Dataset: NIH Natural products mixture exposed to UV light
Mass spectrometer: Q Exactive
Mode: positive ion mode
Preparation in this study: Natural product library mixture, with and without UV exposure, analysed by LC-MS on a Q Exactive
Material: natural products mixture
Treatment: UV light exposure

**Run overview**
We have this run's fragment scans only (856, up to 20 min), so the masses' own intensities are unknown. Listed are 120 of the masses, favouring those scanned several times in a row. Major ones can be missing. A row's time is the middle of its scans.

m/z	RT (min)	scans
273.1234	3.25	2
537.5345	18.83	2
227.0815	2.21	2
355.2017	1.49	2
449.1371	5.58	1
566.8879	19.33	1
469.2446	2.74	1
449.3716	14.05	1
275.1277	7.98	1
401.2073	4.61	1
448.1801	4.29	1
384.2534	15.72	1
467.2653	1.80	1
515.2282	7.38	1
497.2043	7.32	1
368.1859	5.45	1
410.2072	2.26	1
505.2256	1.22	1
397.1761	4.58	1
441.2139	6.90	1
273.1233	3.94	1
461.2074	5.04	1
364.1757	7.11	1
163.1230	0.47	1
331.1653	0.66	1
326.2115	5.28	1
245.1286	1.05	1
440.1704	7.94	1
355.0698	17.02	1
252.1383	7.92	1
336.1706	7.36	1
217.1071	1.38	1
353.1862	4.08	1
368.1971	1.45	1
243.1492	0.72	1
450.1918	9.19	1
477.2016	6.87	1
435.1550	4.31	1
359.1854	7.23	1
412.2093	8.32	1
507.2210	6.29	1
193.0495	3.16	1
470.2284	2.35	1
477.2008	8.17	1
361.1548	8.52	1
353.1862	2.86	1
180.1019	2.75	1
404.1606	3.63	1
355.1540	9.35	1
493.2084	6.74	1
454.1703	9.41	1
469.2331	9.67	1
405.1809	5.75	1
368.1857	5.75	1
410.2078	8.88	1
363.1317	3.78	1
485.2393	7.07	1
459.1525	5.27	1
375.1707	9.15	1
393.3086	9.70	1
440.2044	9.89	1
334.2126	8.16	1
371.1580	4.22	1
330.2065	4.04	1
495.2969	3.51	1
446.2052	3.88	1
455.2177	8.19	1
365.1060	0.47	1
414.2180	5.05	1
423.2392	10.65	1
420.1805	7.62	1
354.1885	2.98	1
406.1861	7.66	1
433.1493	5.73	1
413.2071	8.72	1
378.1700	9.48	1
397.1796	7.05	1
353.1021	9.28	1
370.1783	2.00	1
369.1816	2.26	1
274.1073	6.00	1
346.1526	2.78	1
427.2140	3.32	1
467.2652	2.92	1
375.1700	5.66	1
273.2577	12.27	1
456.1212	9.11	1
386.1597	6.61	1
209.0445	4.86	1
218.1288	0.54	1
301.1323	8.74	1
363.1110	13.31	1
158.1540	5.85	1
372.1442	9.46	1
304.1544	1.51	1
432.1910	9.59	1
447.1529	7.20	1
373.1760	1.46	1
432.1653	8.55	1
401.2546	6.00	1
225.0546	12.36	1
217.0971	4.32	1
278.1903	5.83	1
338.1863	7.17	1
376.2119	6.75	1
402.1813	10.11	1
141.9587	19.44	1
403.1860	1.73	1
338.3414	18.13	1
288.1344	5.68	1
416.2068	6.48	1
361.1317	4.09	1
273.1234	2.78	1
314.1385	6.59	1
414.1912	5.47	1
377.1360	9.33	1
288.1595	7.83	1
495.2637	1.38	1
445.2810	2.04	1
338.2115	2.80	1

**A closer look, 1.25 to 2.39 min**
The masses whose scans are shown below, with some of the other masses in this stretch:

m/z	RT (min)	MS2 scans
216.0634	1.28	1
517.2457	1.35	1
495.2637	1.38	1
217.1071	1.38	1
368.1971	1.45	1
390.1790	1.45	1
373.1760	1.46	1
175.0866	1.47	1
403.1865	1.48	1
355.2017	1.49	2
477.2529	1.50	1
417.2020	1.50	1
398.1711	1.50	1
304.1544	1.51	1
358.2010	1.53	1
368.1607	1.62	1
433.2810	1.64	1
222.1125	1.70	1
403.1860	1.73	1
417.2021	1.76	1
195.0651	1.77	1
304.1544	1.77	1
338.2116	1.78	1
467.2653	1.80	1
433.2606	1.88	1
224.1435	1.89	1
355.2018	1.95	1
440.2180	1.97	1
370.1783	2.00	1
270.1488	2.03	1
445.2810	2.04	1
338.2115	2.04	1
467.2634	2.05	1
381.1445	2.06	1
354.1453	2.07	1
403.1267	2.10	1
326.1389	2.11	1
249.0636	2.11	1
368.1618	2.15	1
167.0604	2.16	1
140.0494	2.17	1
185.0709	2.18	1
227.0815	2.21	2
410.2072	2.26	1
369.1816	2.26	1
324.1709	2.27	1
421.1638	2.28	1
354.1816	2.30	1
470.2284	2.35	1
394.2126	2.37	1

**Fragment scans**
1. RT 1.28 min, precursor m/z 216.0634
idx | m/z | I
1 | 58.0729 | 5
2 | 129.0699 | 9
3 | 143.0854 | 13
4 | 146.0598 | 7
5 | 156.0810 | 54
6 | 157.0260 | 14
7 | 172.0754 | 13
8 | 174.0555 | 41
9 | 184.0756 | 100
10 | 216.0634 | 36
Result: Unassigned.

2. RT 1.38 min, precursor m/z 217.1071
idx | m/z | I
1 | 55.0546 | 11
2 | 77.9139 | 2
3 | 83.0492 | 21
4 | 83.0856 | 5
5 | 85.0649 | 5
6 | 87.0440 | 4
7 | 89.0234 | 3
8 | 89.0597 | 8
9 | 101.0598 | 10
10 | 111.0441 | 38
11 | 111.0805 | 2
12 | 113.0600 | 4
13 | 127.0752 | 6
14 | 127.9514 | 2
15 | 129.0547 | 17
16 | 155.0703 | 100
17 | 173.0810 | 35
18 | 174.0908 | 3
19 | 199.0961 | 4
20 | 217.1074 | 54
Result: [M+H]+ of C10H16O5; best candidate, uncertain: Lactone G (AA-DEG), O=C1CCCCC(=O)OCCOCCO1. Confidence 0.62.
Structure candidates for C10H16O5 [M+H]+, most likely first:
  Lactone G (AA-DEG), O=C1CCCCC(=O)OCCOCCO1, p=0.62
  not listed, p=0.38
Peak formulas, by exact mass:
  217.1074 precursor
  199.0961 C10H15O4+ loss of H2O
  173.0810 C8H13O4+ loss of C2H4O
  155.0703 C8H11O3+ loss of C2H6O2
  129.0547 C6H9O3+ loss of C4H8O2
  127.0752 C7H11O2+ loss of C3H6O3
  113.0600 C6H9O2+
  111.0441 C6H7O2+
  101.0598 C5H9O2+
  89.0597 C4H9O2+
  87.0440 C4H7O2+
  85.0649 C5H9O+
  83.0856 C6H11+
  83.0492 C5H7O+
  55.0546 C4H7+

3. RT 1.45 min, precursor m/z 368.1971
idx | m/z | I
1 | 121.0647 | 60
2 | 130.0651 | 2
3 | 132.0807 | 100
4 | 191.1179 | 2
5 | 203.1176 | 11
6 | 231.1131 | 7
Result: Ion formula C21H26N3O3+; adduct and structure open. Confidence 1.00. Class: Carboxylic acids and derivatives.
Peak formulas, by exact mass:
  231.1131 C13H15N2O2+
  203.1176 C12H15N2O+
  132.0807 C9H10N+
  121.0647 C8H9O+

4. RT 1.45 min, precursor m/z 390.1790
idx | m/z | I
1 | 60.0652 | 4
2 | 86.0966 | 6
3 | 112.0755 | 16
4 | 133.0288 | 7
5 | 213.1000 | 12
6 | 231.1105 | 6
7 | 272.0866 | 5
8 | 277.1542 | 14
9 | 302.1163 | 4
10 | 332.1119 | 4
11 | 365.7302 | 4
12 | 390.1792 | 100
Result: Ion formula probably C21H25N3NaO3+. A better scan would help confirm this. Confidence 0.70.
Peak formulas, by exact mass:
  390.1792 precursor
  277.1542 C15H21N2O3+
  231.1105 C11H16N2NaO2+
  213.1000 C11H14N2NaO+
  133.0288 C8H5O2+
  112.0755 C6H10NO+
  86.0966 C5H12N+

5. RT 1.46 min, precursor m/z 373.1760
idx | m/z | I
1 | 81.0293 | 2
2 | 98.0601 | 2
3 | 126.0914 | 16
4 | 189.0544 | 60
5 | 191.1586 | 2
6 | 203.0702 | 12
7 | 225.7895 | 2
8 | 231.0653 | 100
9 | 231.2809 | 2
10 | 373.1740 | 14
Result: [M+H]+ of C20H24N2O5; best candidate, uncertain: Cc1c(CCC(=O)NCCCN2CCCC2=O)c(=O)oc2cc(O)ccc12. Confidence 0.50. Class: Coumarins and derivatives.
Structure candidates for C20H24N2O5 [M+H]+, most likely first:
  Cc1c(CCC(=O)NCCCN2CCCC2=O)c(=O)oc2cc(O)ccc12, p=0.50
  not listed, p=0.50
Peak formulas, by exact mass:
  373.1740 precursor
  231.0653 C13H11O4+
  203.0702 C12H11O3+
  189.0544 C11H9O3+
  126.0914 C7H12NO+

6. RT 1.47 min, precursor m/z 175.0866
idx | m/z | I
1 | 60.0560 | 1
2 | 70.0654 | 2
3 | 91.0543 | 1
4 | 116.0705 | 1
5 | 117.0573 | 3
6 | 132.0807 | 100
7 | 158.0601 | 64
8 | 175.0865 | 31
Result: [M+H]+ of C10H10N2O; best candidate, uncertain: 1-methyl-1H-indole-3-carboxamide, Cn1cc(C(N)=O)c2ccccc21. Confidence 0.62. Class: Indoles and derivatives.
Structure candidates for C10H10N2O [M+H]+, most likely first:
  1-methyl-1H-indole-3-carboxamide, Cn1cc(C(N)=O)c2ccccc21, p=0.62
  not listed, p=0.38
Peak formulas, by exact mass:
  175.0865 precursor
  158.0601 C10H8NO+ loss of NH3
  132.0807 C9H10N+ loss of HNCO

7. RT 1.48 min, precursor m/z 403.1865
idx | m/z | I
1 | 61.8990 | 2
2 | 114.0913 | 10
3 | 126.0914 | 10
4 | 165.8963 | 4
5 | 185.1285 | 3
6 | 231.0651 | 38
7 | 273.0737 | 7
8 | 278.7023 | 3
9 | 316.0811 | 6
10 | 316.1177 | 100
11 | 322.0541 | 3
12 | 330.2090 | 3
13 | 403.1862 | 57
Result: C21H27N2O6+; most likely C21H26N2O6 as [M+H]+. No structure assigned. Confidence 0.98.
Peak formulas, by exact mass:
  403.1862 precursor
  316.1177 C17H18NO5+ loss of C4H9NO
  316.0811 C16H14NO6+ loss of C5H13N
  231.0651 C13H11O4+
  126.0914 C7H12NO+
  114.0913 C6H12NO+

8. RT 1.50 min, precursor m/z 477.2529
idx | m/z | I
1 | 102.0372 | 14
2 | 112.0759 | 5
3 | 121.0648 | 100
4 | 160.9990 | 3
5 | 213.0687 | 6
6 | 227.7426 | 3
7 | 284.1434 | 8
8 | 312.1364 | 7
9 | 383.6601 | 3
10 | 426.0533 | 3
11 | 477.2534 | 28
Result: C24H37N4O4S+; most likely C24H36N4O4S as [M+H]+. No structure assigned. Confidence 0.75. Class: Carboxylic acids and derivatives.
Peak formulas, by exact mass:
  477.2534 precursor
  213.0687 C9H13N2O2S+
  121.0648 C8H9O+
  112.0759 C6H10NO+
  102.0372 C4H8NS+

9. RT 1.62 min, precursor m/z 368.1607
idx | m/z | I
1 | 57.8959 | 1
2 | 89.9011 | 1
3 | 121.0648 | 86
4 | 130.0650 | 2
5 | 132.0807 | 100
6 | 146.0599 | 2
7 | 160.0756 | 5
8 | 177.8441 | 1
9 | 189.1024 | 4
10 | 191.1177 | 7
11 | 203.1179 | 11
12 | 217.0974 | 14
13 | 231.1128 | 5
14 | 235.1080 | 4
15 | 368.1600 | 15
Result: [M+H]+ of C20H21N3O4; probably CC(NC(=O)C1Cc2ccccc2CN1)C(=O)Nc1ccc2c(c1)OCO2 or a near isomer. Confidence 0.83.
Peak formulas, by exact mass:
  368.1600 precursor
  231.1128 C13H15N2O2+
  217.0974 C12H13N2O2+
  203.1179 C12H15N2O+
  191.1177 C11H15N2O+
  189.1024 C11H13N2O+
  160.0756 C10H10NO+
  132.0807 C9H10N+
  121.0648 C8H9O+

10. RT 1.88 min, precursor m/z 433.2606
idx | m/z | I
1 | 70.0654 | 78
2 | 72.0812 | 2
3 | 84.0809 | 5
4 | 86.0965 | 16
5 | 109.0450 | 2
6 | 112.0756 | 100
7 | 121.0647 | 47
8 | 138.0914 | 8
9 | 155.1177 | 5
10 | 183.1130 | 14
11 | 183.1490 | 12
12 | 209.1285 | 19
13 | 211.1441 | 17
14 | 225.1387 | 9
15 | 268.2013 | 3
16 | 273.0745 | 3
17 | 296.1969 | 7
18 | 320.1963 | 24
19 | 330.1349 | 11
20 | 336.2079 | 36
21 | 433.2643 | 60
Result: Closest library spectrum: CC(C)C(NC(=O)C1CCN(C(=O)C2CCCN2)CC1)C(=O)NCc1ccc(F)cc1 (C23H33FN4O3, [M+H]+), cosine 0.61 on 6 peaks; too weak to name it. Fragments with one fitting formula: 155.1177 C8H15N2O+, 138.0914 C8H12NO+, 121.0647 C8H9O+, 112.0756 C6H10NO+, 86.0965 C5H12N+, 70.0654 C4H8N+. Often a marker: 86.0965 (leucine or isoleucine immonium), 70.0654 (proline immonium); isomers are possible.

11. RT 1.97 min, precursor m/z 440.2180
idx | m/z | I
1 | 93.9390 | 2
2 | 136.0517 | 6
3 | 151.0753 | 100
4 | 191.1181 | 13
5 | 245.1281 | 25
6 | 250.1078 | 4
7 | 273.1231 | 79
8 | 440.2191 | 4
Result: [M+H]+ of C24H29N3O5; best candidate, uncertain: COc1cccc(CNC(=O)CCC(=O)N2CC3CC(C2)c2cccc(=O)n2C3)c1OC. Confidence 0.56. Class: Lupin alkaloids.
Structure candidates for C24H29N3O5 [M+H]+, most likely first:
  COc1cccc(CNC(=O)CCC(=O)N2CC3CC(C2)c2cccc(=O)n2C3)c1OC, p=0.56
  not listed, p=0.44
Peak formulas, by exact mass:
  440.2191 precursor
  273.1231 C15H17N2O3+
  245.1281 C14H17N2O2+
  191.1181 C11H15N2O+
  151.0753 C9H11O2+

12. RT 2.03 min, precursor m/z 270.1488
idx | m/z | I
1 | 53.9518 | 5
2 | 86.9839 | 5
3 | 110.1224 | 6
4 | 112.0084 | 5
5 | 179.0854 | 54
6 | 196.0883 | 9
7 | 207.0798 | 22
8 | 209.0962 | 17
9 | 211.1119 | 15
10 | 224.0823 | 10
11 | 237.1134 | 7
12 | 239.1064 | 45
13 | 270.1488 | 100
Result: Ion formula C17H20NO2+; adduct and structure open. Confidence 0.99.
Peak formulas, by exact mass:
  270.1488 precursor
  239.1064 C16H15O2+ loss of CH5N
  224.0823 C15H12O2+•
  211.1119 C15H15O+ loss of C2H5NO
  209.0962 C15H13O+ loss of C2H7NO
  207.0798 C15H11O+
  196.0883 C14H12O+•
  179.0854 C14H11+ loss of C3H9NO2

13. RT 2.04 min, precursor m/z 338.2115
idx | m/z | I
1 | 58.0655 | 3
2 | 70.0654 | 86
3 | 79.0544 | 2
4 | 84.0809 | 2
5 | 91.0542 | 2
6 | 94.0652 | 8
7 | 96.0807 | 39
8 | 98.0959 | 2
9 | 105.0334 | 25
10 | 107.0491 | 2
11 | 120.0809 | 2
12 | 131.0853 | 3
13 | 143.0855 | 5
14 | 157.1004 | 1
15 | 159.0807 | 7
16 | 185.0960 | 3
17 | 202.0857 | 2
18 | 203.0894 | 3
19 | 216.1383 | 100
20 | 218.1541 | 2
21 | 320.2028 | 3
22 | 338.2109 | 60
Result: Level 3: C22H27NO2 | [M+H]+ | lobeline or isomer | CN1C(CC(=O)c2ccccc2)CCCC1CC(O)c1ccccc1. (Organic oxygen compounds > Organooxygen compounds).
Peak formulas, by exact mass:
  338.2109 precursor
  218.1541 C14H20NO+
  216.1383 C14H18NO+
  143.0855 C11H11+
  107.0491 C7H7O+
  105.0334 C7H5O+
  98.0959 C6H12N+
  96.0807 C6H10N+
  94.0652 C6H8N+
  91.0542 C7H7+
  79.0544 C6H7+
  70.0654 C4H8N+

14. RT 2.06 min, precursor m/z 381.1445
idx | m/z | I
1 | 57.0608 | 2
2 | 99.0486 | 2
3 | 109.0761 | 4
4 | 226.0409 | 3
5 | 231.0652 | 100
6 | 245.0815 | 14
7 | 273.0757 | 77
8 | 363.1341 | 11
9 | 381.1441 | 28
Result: C21H21N2O5+; most likely C21H20N2O5 as [M+H]+. No structure assigned. Confidence 0.99. Class: Coumarins and derivatives.
Peak formulas, by exact mass:
  381.1441 precursor
  363.1341 C21H19N2O4+ loss of H2O
  273.0757 C15H13O5+
  245.0815 C14H13O4+
  231.0652 C13H11O4+
  109.0761 C6H9N2+

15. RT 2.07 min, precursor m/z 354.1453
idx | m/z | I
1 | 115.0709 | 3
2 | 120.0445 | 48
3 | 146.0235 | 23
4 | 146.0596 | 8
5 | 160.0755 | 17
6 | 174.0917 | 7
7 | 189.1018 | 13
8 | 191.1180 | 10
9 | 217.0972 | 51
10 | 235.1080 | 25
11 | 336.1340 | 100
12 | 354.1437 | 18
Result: C19H19N3O4, [M+H]+: 2-{[(1S,9S)-6-oxo-7,11-diazatricyclo[7.3.1.0,2,7]trideca-2,4-diene-11-carbonyl]amino}benzoic acid or an isomer (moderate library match). O=C(Nc1ccccc1C(=O)O)N1CC2CC(C1)c1cccc(=O)n1C2 The isomer O=C(O)c1cccc(NC(=O)N2CC3CC(C2)c2cccc(=O)n2C3)c1 fits about as well. (Alkaloids and derivatives / Lupin alkaloids).
Peak formulas, by exact mass:
  354.1437 precursor
  336.1340 C19H18N3O3+ loss of H2O
  235.1080 C12H15N2O3+
  217.0972 C12H13N2O2+
  191.1180 C11H15N2O+
  189.1018 C11H13N2O+
  174.0917 C11H12NO+
  160.0755 C10H10NO+
  146.0596 C9H8NO+
  120.0445 C7H6NO+

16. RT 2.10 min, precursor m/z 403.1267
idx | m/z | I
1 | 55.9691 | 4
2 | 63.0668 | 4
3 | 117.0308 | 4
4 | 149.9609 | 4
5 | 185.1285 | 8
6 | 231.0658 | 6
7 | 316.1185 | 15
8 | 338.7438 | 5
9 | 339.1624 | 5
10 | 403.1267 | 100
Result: Comes out with scan 14, and the two masses fit one molecule, C21H20N2O5, as [M+H]+ there and [M+Na]+ here. That would make the ion C21H20N2NaO5+.

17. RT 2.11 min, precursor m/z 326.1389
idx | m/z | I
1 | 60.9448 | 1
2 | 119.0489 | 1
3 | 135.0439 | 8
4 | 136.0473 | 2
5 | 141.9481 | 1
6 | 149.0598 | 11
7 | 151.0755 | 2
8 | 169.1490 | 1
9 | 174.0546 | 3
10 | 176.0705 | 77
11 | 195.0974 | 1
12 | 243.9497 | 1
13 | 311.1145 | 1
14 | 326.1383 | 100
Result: Tentatively Nandinine, COc1ccc2c(c1O)CN1CCc3cc4c(cc3C1C2)OCO4 or a related isomer (C19H19NO4, [M+H]+). Confidence 0.69. Class: Protoberberine alkaloids and derivatives.
Peak formulas, by exact mass:
  326.1383 precursor
  176.0705 C10H10NO2+
  149.0598 C9H9O2+
  135.0439 C8H7O2+

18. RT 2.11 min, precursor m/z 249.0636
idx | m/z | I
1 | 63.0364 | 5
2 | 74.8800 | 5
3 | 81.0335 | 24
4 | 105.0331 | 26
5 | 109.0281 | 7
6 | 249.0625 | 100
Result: [M+Na]+ of C13H10N2O2; best candidate, uncertain: methyl 9H-pyrido[3,4-b]indole-3-carboxylate, COC(=O)c1cc2c(cn1)[nH]c1ccccc12. This ion alone may not settle the call. Confidence 0.57.
Peak formulas, by exact mass:
  249.0625 precursor
  109.0281 C6H5O2+
  105.0331 C7H5O+
  81.0335 C5H5O+

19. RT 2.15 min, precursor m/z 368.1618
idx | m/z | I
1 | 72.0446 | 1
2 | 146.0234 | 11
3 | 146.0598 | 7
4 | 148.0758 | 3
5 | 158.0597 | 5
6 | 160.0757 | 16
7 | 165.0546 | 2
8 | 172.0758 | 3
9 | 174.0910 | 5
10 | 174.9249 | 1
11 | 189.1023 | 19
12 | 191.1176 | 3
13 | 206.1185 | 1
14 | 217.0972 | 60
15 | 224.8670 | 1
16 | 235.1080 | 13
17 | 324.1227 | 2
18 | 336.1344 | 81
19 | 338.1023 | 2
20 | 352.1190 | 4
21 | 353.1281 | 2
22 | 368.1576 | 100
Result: Level 3: C20H21N3O4 | [M+H]+ | O=C(OC)c1ccccc1NC(=O)N1CC2CC(C1)c1cccc(=O)n1C2 or isomer The spectrum does not separate it from COC(=O)c1cccc(NC(=O)N2CC3CC(C2)c2cccc(=O)n2C3)c1.
Peak formulas, by exact mass:
  368.1576 precursor
  336.1344 C19H18N3O3+ loss of CH4O
  235.1080 C12H15N2O3+
  217.0972 C12H13N2O2+
  191.1176 C11H15N2O+
  189.1023 C11H13N2O+
  174.0910 C11H12NO+
  172.0758 C11H10NO+
  160.0757 C10H10NO+
  158.0597 C10H8NO+
  148.0758 C9H10NO+
  146.0598 C9H8NO+

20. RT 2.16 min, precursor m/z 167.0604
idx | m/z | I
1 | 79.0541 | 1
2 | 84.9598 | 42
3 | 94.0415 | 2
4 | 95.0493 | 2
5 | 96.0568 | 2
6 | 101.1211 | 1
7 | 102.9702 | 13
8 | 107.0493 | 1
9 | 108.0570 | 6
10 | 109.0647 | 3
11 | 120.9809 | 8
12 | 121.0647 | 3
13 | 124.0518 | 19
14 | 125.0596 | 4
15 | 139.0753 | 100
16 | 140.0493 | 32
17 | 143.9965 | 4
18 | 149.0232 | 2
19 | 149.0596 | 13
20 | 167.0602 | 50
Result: Precursor loses HCN to 140.0493.

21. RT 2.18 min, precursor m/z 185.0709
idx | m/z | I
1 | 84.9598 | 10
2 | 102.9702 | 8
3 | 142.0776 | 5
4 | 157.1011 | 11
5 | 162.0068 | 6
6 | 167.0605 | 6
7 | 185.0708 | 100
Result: Ion formula C11H9N2O+; adduct and structure open. Possibly formed in the source.

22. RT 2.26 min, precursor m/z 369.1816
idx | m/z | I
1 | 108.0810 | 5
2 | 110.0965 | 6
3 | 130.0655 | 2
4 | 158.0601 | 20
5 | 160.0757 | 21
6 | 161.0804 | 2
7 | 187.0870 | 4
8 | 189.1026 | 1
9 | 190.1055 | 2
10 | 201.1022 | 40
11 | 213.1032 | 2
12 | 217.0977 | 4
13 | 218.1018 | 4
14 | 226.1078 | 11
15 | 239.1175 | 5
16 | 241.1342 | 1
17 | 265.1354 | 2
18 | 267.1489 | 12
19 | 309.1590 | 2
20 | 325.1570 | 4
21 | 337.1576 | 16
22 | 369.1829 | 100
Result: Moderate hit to Mitraphylline, C1C2C(C)OC=C(C(=O)OC)C2CC2N1CCC21C(=O)Nc2ccccc21; C21H24N2O4 as [M+H]+. The formula is firmer than the structure. Belongs to Organoheterocyclic compounds / Indolizidines.
Peak formulas, by exact mass:
  369.1829 precursor
  309.1590 C19H21N2O2+ loss of C2H4O2
  267.1489 C17H19N2O+
  241.1342 C15H17N2O+
  239.1175 C15H15N2O+
  201.1022 C12H13N2O+
  187.0870 C11H11N2O+
  160.0757 C10H10NO+
  158.0601 C10H8NO+
  130.0655 C9H8N+
  110.0965 C7H12N+
  108.0810 C7H10N+

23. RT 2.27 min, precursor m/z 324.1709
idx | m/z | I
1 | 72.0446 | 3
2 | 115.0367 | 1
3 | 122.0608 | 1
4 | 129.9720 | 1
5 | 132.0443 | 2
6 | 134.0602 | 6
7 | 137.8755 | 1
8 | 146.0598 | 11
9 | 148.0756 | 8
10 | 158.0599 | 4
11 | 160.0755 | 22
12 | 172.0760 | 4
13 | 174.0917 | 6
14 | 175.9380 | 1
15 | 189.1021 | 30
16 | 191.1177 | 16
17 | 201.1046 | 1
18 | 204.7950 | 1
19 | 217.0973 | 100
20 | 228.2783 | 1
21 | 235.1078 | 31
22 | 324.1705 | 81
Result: Cc1cccc(NC(=O)N2CC3CC(C2)c2cccc(=O)n2C3)c1 or a close isomer (C19H21N3O2, [M+H]+). Confidence 0.91. Class: Lupin alkaloids.
Structure candidates for C19H21N3O2 [M+H]+, most likely first:
  Cc1cccc(NC(=O)N2CC3CC(C2)c2cccc(=O)n2C3)c1, p=0.14
  Cc1ccc(NC(=O)N2CC3CC(C2)c2cccc(=O)n2C3)cc1 (in silico), p=0.07
  Cc1ccccc1NC(=O)N1CC2CC(C1)c1cccc(=O)n1C2 (in silico), p=0.05
  not listed, p=0.74
Peak formulas, by exact mass:
  324.1705 precursor
  217.0973 C12H13N2O2+
  191.1177 C11H15N2O+
  189.1021 C11H13N2O+
  174.0917 C11H12NO+
  160.0755 C10H10NO+
  158.0599 C10H8NO+
  148.0756 C9H10NO+
  146.0598 C9H8NO+
  134.0602 C8H8NO+

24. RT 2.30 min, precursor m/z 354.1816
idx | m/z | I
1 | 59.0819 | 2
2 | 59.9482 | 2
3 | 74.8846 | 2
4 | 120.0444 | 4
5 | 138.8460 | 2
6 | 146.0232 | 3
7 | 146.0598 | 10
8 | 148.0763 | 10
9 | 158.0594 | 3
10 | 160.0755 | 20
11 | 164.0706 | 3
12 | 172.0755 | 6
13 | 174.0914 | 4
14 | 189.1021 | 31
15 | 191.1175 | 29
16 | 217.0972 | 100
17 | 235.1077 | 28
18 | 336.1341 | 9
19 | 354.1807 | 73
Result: C20H23N3O3, [M+H]+: N1(C(=O)Nc2ccc(OCC)cc2)CC2CC(C1)c1cccc(=O)n1C2 or an isomer (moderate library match). Compound class: Lupin alkaloids.
Peak formulas, by exact mass:
  354.1807 precursor
  235.1077 C12H15N2O3+
  217.0972 C12H13N2O2+
  191.1175 C11H15N2O+
  189.1021 C11H13N2O+
  174.0914 C11H12NO+
  172.0755 C11H10NO+
  164.0706 C9H10NO2+
  160.0755 C10H10NO+
  158.0594 C10H8NO+
  148.0763 C9H10NO+
  146.0598 C9H8NO+

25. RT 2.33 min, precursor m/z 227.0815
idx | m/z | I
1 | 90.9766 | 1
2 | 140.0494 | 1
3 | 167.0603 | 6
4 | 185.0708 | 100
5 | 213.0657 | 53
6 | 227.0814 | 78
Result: [M+H]+ of C13H10N2O2; best candidate, uncertain: methyl 9H-pyrido[3,4-b]indole-3-carboxylate, COC(=O)c1cc2c(cn1)[nH]c1ccccc12. Confidence 0.63.
Structure candidates for C13H10N2O2 [M+H]+, most likely first:
  methyl 9H-pyrido[3,4-b]indole-3-carboxylate, COC(=O)c1cc2c(cn1)[nH]c1ccccc12, p=0.63
  COC(=O)c1nccc2c1[nH]c1ccccc12, p=0.12
  not listed, p=0.25
Peak formulas, by exact mass:
  227.0814 precursor
  213.0657 C12H9N2O2+ loss of CH2
  185.0708 C11H9N2O+ loss of C2H2O
  167.0603 C11H7N2+ loss of C2H4O2

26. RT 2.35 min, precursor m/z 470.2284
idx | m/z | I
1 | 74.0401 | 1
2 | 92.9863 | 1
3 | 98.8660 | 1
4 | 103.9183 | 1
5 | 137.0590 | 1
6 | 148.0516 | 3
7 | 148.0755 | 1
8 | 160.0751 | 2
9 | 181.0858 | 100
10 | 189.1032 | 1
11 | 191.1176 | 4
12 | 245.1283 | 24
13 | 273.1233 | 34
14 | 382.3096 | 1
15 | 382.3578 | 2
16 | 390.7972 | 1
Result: Level 2: C25H31N3O6 | [M+H]+ | COc1cc(CNC(=O)CCC(=O)N2CC3CC(C2)c2cccc(=O)n2C3)cc(OC)c1OC. Compound class: Lupin alkaloids.
Peak formulas, by exact mass:
  273.1233 C15H17N2O3+ (*C(=O)CCC(=O)N1CC2CC(C1)c1cccc(=O)n1C2)
  245.1283 C14H17N2O2+ (*CCC(=O)N1CC2CC(C1)c1cccc(=O)n1C2)
  191.1176 C11H15N2O+ (*N1CC2CC(C1)c1cccc(=O)n1C2)
  181.0858 C10H13O3+ (*Cc1cc(OC)c(OC)c(OC)c1)
  160.0751 C10H10NO+
  148.0755 C9H10NO+
  137.0590 C8H9O2+

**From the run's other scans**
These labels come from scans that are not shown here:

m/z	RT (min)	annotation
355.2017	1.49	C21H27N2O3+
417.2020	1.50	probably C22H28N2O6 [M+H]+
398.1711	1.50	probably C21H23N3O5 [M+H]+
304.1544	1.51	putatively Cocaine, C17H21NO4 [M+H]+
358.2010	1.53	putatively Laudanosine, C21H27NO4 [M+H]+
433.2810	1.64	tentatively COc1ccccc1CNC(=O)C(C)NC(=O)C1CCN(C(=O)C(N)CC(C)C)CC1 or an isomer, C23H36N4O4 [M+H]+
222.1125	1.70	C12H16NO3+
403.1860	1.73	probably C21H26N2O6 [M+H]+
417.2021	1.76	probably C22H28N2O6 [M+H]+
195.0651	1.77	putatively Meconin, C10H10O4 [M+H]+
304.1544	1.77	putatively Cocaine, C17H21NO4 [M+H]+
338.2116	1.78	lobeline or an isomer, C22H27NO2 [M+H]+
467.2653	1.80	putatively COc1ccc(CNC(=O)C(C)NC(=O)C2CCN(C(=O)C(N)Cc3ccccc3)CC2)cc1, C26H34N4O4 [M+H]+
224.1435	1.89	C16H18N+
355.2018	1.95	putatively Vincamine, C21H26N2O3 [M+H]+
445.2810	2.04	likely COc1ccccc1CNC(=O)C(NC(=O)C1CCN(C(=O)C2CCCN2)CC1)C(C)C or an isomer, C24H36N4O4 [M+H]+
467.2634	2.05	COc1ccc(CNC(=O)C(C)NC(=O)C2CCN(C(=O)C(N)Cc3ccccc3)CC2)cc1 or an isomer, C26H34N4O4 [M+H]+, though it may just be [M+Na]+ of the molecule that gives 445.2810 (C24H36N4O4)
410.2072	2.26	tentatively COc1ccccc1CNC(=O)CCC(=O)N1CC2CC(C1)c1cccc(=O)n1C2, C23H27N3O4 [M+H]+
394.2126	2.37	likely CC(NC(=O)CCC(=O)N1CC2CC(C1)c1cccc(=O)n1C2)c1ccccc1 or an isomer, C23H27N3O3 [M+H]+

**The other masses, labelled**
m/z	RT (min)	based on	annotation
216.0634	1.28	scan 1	unlabelled
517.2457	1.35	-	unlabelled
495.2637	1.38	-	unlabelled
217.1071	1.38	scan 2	tentatively Lactone G (AA-DEG), C10H16O5 [M+H]+, usually a lab contaminant
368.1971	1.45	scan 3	C21H26N3O3+
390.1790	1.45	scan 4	tentatively C21H25N3NaO3+
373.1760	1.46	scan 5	tentatively Cc1c(CCC(=O)NCCCN2CCCC2=O)c(=O)oc2cc(O)ccc12, C20H24N2O5 [M+H]+
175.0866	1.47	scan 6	tentatively 1-methyl-1H-indole-3-carboxamide, C10H10N2O [M+H]+
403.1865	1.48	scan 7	probably C21H26N2O6 [M+H]+
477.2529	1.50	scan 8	probably C24H36N4O4S [M+H]+
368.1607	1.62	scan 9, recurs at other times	likely CC(NC(=O)C1Cc2ccccc2CN1)C(=O)Nc1ccc2c(c1)OCO2 or an isomer, C20H21N3O4 [M+H]+ (perhaps background, or a peak's tail)
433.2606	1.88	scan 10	unlabelled
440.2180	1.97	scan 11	tentatively COc1cccc(CNC(=O)CCC(=O)N2CC3CC(C2)c2cccc(=O)n2C3)c1OC, C24H29N3O5 [M+H]+
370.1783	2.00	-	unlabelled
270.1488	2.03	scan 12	C17H20NO2+
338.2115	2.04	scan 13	tentatively lobeline or an isomer, C22H27NO2 [M+H]+
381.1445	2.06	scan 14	probably C21H20N2O5 [M+H]+
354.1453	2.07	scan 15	tentatively 2-{[(1S,9S)-6-oxo-7,11-diazatricyclo[7.3.1.0,2,7]trideca-2,4-diene-11-carbonyl]amino}benzoic acid or an isomer, C19H19N3O4 [M+H]+
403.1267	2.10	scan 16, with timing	probably [M+Na]+ of the molecule that gives 381.1445 (C21H20N2O5)
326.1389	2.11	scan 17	tentatively Nandinine or an isomer, C19H19NO4 [M+H]+
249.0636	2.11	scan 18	tentatively methyl 9H-pyrido[3,4-b]indole-3-carboxylate, C13H10N2O2 [M+Na]+
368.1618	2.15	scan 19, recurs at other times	tentatively COC(=O)c1ccccc1NC(=O)N1CC2CC(C1)c1cccc(=O)n1C2 or an isomer, C20H21N3O4 [M+H]+ (perhaps background, or a peak's tail)
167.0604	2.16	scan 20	unlabelled
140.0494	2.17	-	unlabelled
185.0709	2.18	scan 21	probably C11H9N2O+
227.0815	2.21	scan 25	tentatively methyl 9H-pyrido[3,4-b]indole-3-carboxylate, C13H10N2O2 [M+H]+
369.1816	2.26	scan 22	tentatively Mitraphylline or an isomer, C21H24N2O4 [M+H]+
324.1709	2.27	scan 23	Cc1cccc(NC(=O)N2CC3CC(C2)c2cccc(=O)n2C3)c1 or an isomer, C19H21N3O2 [M+H]+
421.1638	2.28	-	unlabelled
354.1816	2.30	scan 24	tentatively CCOc1ccc(NC(=O)N2CC3CC(C2)c2cccc(=O)n2C3)cc1 or an isomer, C20H23N3O3 [M+H]+
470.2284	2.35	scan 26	putatively COc1cc(CNC(=O)CCC(=O)N2CC3CC(C2)c2cccc(=O)n2C3)cc(OC)c1OC, C25H31N3O6 [M+H]+

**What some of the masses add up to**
- At 2.06 min, 2 masses probably come from one molecule, C21H20N2O5: 381.1445 [M+H]+ and 403.1267 [M+Na]+.